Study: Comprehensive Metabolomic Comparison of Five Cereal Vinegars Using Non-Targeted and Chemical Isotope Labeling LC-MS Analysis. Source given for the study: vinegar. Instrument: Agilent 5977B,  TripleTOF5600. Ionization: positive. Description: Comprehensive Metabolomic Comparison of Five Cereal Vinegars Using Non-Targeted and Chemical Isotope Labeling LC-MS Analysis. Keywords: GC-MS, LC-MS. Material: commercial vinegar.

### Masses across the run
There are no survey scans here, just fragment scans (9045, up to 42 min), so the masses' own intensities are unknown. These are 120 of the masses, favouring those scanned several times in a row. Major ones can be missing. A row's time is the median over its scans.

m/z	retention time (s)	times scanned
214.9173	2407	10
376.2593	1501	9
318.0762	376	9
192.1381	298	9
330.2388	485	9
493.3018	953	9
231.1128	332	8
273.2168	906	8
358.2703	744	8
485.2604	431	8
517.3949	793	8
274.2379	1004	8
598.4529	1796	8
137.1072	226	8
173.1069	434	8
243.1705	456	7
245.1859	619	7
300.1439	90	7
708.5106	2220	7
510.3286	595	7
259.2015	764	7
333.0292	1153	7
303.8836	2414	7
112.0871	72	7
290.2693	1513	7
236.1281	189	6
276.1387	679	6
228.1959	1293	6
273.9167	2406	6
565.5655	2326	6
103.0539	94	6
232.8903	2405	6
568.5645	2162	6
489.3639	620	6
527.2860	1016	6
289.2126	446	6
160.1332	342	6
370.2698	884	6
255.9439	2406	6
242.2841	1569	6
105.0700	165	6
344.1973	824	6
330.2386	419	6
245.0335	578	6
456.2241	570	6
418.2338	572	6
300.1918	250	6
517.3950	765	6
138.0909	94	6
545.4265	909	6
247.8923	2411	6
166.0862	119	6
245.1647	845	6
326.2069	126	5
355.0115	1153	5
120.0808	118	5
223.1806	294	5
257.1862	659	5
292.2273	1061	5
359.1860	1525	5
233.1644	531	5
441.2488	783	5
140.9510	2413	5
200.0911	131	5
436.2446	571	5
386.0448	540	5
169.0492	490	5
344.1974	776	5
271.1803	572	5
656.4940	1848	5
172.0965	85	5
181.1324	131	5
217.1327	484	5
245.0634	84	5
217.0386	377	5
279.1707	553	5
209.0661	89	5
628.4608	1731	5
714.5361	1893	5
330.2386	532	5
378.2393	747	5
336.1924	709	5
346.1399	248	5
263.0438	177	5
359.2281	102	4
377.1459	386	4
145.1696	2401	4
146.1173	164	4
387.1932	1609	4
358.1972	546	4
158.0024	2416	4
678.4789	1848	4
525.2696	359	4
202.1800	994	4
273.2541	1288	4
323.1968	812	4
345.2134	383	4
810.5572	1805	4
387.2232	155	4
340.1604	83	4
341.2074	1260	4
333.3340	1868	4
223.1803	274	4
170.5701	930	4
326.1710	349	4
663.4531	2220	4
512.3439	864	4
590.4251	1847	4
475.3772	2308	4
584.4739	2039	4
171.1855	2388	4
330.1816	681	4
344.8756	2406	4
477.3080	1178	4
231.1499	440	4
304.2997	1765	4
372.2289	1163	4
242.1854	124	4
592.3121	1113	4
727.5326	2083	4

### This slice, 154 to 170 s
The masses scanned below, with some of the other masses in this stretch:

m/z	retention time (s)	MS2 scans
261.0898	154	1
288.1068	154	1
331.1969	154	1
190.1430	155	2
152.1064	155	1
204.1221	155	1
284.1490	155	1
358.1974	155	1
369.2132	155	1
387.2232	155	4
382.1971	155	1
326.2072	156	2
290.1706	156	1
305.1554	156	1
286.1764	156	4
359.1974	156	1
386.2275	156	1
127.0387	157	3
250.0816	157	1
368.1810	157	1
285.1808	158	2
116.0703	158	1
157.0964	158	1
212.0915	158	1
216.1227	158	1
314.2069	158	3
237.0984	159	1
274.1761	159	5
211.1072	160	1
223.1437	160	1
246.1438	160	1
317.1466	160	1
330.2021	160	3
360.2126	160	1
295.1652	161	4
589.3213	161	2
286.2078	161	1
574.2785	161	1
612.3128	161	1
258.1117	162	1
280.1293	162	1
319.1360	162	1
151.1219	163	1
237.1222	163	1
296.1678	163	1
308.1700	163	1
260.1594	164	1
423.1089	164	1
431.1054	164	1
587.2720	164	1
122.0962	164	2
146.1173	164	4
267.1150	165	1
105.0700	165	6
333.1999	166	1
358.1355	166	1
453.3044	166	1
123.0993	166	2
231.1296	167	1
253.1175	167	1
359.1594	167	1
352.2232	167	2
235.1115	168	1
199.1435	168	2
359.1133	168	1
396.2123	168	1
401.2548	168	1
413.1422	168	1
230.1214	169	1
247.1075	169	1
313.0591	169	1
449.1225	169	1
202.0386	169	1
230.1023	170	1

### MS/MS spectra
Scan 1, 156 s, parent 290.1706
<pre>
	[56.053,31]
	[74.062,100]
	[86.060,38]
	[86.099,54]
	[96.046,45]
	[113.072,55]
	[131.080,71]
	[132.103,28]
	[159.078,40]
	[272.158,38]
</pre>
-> Composition C12H24N3O5+; not identified further. A better scan would help confirm this.

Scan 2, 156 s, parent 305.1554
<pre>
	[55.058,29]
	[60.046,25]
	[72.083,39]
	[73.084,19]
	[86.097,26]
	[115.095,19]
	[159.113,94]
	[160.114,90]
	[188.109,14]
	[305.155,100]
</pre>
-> By mass alone: 86.097 C5H12N+.

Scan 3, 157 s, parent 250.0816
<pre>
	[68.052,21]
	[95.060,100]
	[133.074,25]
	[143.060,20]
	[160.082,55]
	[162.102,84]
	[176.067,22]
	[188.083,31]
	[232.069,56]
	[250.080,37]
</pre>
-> By mass alone: 162.102 C9H12N3+, 95.060 C5H7N2+.

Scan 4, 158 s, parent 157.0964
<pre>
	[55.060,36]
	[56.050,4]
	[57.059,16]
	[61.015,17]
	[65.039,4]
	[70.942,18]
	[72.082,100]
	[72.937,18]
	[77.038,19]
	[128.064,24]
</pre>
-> Best ion formula, uncertain: C7H13N2O2+. Confidence 0.60.
Peak formulas, by exact mass:
- 56.050 C3H6N+
- 65.039 C5H5+ (C2H8N2O2 lost)
- 72.082 C4H10N+ (C3H3NO2 lost)
- 77.038 C6H5+

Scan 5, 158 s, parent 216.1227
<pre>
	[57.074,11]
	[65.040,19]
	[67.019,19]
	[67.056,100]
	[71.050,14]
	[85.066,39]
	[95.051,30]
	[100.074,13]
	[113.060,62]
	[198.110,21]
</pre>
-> Composition C10H18NO4+; not identified further.

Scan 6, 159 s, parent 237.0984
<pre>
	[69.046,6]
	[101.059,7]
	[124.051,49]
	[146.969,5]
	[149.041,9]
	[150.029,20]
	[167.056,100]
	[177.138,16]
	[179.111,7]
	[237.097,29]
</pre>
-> C10H13N4O3+; most likely C10H12N4O3 as [M+H]+. No structure assigned. Confidence 0.79.
Peak formulas, by exact mass:
- 69.046 C3H5N2+
- 124.051 C5H6N3O+
- 167.056 C6H7N4O2+ (C4H6O lost)
- 237.097 C10H13N4O3+ precursor

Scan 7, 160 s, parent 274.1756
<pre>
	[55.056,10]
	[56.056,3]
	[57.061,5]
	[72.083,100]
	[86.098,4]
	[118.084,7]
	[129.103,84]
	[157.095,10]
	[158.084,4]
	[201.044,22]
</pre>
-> Composition C12H24N3O4+; not identified further. A better scan would help confirm this. Much of the strong signal is not assigned to this ion.

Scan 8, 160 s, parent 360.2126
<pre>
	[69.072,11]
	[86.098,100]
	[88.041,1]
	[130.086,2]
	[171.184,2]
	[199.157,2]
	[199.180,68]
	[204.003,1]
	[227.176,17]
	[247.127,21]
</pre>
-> Composition C16H30N3O6+; not identified further.

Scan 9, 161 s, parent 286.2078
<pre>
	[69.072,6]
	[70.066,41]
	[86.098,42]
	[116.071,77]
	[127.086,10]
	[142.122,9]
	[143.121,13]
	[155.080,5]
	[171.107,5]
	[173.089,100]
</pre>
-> By mass alone: 70.066 C4H8N+.

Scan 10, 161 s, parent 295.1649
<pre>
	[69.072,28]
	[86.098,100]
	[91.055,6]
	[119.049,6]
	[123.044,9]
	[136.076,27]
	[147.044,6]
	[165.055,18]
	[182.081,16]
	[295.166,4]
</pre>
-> Composition C15H23N2O4+; not identified further. Much of the strong signal is not assigned to this ion.

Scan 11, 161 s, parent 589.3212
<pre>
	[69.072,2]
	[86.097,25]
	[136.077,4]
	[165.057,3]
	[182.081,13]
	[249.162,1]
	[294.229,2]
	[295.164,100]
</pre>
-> Composition C30H45N4O8+; not identified further. Confidence 0.99. Likely class: Carboxylic acids and derivatives.
Peak formulas, by exact mass:
- 86.097 C5H12N+
- 182.081 C9H12NO3+
- 295.164 C15H23N2O4+

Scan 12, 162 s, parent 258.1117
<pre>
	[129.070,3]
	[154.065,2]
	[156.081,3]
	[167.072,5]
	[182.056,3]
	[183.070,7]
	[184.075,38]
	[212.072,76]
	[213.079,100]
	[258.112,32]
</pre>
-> Ion C15H16NO3+; neutral C15H15NO3, RDBE 9; structure open.
Peak formulas, by exact mass:
- 184.075 C12H10NO+ (C3H6O2 lost)
- 212.072 C13H10NO2+ (C2H6O lost)
- 213.079 C13H11NO2+•
- 258.112 C15H16NO3+ precursor

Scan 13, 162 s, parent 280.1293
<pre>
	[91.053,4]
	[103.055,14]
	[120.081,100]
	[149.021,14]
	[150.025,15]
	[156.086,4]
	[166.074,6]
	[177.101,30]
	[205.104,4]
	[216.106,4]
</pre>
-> C13H18N3O4+; most likely C13H17N3O4 as [M+H]+. No structure assigned. Confidence 0.98.
Candidates for C13H17N3O4 [M+H]+, with the chance of each:
- Gly-Phe-Gly, NCC(=O)NC(Cc1ccccc1)C(=O)NCC(=O)O 26%
- none of these 74%
Peak formulas, by exact mass:
- 91.053 C7H7+
- 103.055 C8H7+
- 120.081 C8H10N+

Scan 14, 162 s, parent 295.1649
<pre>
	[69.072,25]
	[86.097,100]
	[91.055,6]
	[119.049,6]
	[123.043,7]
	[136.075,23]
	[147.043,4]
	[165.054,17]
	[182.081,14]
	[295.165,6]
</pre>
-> Composition C15H23N2O4+; not identified further. Confidence 1.00. Likely class: Carboxylic acids and derivatives.
Peak formulas, by exact mass:
- 86.097 C5H12N+
- 91.055 C7H7+
- 119.049 C8H7O+
- 136.075 C8H10NO+
- 165.054 C9H9O3+
- 182.081 C9H12NO3+
- 295.165 C15H23N2O4+ precursor

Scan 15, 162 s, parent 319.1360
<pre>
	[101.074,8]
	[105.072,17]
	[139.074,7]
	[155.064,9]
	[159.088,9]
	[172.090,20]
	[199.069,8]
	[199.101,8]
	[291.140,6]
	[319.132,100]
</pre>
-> Mass differences fit C6H12O6 to 139.074.

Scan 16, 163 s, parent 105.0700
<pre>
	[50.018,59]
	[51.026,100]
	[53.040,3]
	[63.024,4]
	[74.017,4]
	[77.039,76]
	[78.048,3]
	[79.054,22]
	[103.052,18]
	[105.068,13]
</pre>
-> Composition C8H9+; not identified further. A better scan would help confirm this. Much of the strong signal is not assigned to this ion.

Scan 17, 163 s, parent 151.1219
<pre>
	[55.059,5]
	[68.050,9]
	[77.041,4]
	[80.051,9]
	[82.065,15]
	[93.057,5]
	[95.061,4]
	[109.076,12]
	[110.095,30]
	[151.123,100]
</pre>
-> Mass differences fit C3H6 to 109.076. By mass alone: 109.076 C6H9N2+, 95.061 C5H7N2+, 82.065 C5H8N+, 68.050 C4H6N+.

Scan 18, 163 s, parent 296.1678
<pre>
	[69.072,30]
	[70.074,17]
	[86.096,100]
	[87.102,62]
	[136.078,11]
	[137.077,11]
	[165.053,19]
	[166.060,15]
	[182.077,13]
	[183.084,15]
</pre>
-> Composition C15H23N2O4+; not identified further. The selected precursor is its M+1 isotope peak.

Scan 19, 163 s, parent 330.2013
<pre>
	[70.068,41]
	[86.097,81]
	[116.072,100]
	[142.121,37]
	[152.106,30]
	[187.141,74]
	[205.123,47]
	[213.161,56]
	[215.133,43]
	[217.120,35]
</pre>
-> Best ion formula, uncertain: C15H28N3O5+. Confidence 0.61. Likely class: Carboxylic acids and derivatives.
Candidates for C15H27N3O5 [M+H]+, with the chance of each:
- Ile-Thr-Pro, CCC(C)C(N)C(=O)NC(C(=O)N1CCCC1C(=O)O)C(C)O 15%
- Thr-Ile-Pro, CCC(C)C(NC(=O)C(N)C(C)O)C(=O)N1CCCC1C(=O)O 11%
- Leu-Thr-Pro, CC(C)CC(N)C(=O)NC(C(=O)N1CCCC1C(=O)O)C(C)O 10%
- Thr-Leu-Pro, CC(C)CC(NC(=O)C(N)C(C)O)C(=O)N1CCCC1C(=O)O 8%
- none of these 56%
Peak formulas, by exact mass:
- 86.097 C5H12N+
- 116.072 C5H10NO2+
- 205.123 C13H17O2+
- 213.161 C11H21N2O2+
- 217.120 C9H17N2O4+

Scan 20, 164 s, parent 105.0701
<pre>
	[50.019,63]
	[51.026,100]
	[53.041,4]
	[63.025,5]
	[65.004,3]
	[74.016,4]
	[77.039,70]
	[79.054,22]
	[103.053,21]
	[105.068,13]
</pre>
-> Composition C8H9+; not identified further. A better scan would help confirm this. Much of the strong signal is not assigned to this ion.

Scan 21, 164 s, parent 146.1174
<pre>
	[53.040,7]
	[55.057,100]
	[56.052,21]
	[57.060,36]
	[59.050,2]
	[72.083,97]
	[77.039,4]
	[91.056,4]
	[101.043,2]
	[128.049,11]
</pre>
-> Composition C7H16NO2+; not identified further. Much of the strong signal is not assigned to this ion.

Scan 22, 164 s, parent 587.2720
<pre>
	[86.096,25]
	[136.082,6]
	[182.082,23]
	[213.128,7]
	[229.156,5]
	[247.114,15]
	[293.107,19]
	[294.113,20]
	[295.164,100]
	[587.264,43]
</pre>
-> Ranked ion formulas (unconfirmed): C32H40N2NaO7+, score 0.14. By mass alone: 86.096 C5H12N+.

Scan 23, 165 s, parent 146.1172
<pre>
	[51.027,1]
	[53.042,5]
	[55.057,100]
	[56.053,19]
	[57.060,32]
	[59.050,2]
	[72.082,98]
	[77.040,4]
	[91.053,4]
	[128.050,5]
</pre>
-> Composition C7H16NO2+; not identified further. Much of the strong signal is not assigned to this ion.

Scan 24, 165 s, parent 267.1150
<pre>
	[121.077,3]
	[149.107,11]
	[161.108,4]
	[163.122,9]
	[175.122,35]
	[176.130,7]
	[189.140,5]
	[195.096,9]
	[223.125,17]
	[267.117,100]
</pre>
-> Ranked ion formulas (unconfirmed): C13H19N2O2S+, score 0.29. Mass differences fit CO2 to 223.125.

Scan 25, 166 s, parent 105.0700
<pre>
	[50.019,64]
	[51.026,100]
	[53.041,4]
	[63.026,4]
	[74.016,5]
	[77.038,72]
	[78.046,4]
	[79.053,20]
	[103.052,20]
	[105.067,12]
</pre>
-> Composition C8H9+; not identified further. A better scan would help confirm this. Much of the strong signal is not assigned to this ion.

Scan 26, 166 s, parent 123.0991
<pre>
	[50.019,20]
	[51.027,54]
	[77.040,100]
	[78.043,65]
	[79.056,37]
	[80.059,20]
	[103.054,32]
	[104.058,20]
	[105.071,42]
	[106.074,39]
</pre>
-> Best ion formula, uncertain: C8H12N+. The selected precursor is its M+1 isotope peak.

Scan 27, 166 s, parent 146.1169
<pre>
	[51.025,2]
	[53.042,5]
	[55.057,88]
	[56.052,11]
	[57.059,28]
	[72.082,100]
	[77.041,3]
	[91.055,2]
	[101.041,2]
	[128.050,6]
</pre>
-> Best ion formula, uncertain: C7H16NO2+. This spectrum alone may not be enough to confirm it. Much of the strong signal is not assigned to this ion.

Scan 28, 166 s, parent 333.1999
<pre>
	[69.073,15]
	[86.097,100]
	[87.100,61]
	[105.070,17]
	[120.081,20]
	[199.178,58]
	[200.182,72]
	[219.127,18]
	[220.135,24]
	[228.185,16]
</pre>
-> By mass alone: 120.081 C8H10N+, 105.070 C8H9+, 86.097 C5H12N+.

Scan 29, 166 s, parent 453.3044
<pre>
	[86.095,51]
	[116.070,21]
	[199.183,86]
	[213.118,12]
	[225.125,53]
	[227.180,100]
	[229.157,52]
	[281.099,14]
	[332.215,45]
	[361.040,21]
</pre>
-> By mass alone: 116.070 C5H10NO2+.

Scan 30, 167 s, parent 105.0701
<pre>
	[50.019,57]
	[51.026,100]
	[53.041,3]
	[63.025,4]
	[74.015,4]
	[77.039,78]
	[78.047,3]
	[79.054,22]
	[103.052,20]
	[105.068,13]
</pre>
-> Composition C8H9+; not identified further. A better scan would help confirm this. Much of the strong signal is not assigned to this ion.

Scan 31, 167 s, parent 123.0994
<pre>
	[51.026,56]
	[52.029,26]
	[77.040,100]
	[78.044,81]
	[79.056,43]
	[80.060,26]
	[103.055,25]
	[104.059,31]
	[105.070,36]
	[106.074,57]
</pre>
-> Best ion formula, uncertain: C8H12N+. The selected precursor is its M+1 isotope peak.

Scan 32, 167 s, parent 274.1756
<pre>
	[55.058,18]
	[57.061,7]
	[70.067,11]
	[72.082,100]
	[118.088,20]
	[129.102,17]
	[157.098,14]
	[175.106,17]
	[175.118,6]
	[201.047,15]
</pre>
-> Best ion formula, uncertain: C12H24N3O4+. A better scan would help confirm this. Much of the strong signal is not assigned to this ion.

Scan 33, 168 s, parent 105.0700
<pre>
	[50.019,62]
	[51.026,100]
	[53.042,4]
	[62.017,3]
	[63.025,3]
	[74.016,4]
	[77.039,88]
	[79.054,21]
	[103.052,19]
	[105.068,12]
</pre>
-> Composition C8H9+; not identified further. A better scan would help confirm this. Much of the strong signal is not assigned to this ion.

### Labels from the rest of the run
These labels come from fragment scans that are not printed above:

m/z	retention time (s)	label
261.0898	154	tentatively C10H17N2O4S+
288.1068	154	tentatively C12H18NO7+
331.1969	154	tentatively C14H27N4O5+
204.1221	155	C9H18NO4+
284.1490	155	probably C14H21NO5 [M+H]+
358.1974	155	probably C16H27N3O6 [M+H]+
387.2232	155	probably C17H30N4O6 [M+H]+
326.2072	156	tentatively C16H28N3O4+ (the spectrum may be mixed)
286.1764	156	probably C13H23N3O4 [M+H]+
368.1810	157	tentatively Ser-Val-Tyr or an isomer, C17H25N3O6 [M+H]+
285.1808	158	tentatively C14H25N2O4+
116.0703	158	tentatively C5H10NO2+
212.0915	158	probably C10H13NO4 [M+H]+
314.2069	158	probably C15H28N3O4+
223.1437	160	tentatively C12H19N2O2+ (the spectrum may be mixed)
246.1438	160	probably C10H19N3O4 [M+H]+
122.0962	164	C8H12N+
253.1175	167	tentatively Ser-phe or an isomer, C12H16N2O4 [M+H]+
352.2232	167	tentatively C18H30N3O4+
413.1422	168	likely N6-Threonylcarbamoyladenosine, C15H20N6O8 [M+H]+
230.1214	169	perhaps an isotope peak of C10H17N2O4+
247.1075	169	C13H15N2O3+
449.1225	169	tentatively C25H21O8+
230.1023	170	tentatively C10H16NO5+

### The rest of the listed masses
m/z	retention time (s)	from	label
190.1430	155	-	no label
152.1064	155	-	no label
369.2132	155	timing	probably [M+H-H2O]+ of the molecule that gives 387.2232 (C17H30N4O6)
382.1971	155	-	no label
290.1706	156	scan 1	probably C12H24N3O5+
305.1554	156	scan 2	no label
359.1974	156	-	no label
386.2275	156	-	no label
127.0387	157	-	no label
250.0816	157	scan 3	no label
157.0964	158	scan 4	tentatively C7H13N2O2+
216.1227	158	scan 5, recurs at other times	probably C10H18NO4+ (perhaps background, or a peak's tail)
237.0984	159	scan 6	probably C10H12N4O3 [M+H]+
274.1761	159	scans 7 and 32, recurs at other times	probably C12H24N3O4+ (the spectrum may be mixed) (perhaps background, or a peak's tail)
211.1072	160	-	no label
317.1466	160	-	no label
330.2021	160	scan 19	tentatively C15H28N3O5+
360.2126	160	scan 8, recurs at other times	probably C16H30N3O6+ (perhaps background, or a peak's tail)
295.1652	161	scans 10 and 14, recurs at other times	probably C15H23N2O4+ (the spectrum may be mixed) (perhaps background, or a peak's tail)
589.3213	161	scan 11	C30H45N4O8+
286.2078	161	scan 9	no label
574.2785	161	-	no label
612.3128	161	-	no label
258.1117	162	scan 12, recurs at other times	C15H16NO3+ (perhaps background, or a peak's tail)
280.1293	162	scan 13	probably C13H17N3O4 [M+H]+
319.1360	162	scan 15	no label
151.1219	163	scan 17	no label
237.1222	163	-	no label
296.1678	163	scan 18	perhaps an isotope peak of C15H23N2O4+
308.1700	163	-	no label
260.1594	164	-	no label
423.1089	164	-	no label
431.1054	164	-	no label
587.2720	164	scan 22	no label
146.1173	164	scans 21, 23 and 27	probably C7H16NO2+ (the spectrum may be mixed)
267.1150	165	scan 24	no label
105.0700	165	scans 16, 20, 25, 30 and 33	probably C8H9+ (the spectrum may be mixed)
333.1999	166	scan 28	no label
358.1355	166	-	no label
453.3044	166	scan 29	no label
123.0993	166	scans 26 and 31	perhaps an isotope peak of C8H12N+
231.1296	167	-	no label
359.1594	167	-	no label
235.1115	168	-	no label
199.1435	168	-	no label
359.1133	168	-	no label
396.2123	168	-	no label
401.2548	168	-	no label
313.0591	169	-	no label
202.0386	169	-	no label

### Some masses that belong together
- At 155 s, 2 masses probably come from one molecule, C17H30N4O6: 387.2232 [M+H]+ and 369.2132 [M+H-H2O]+.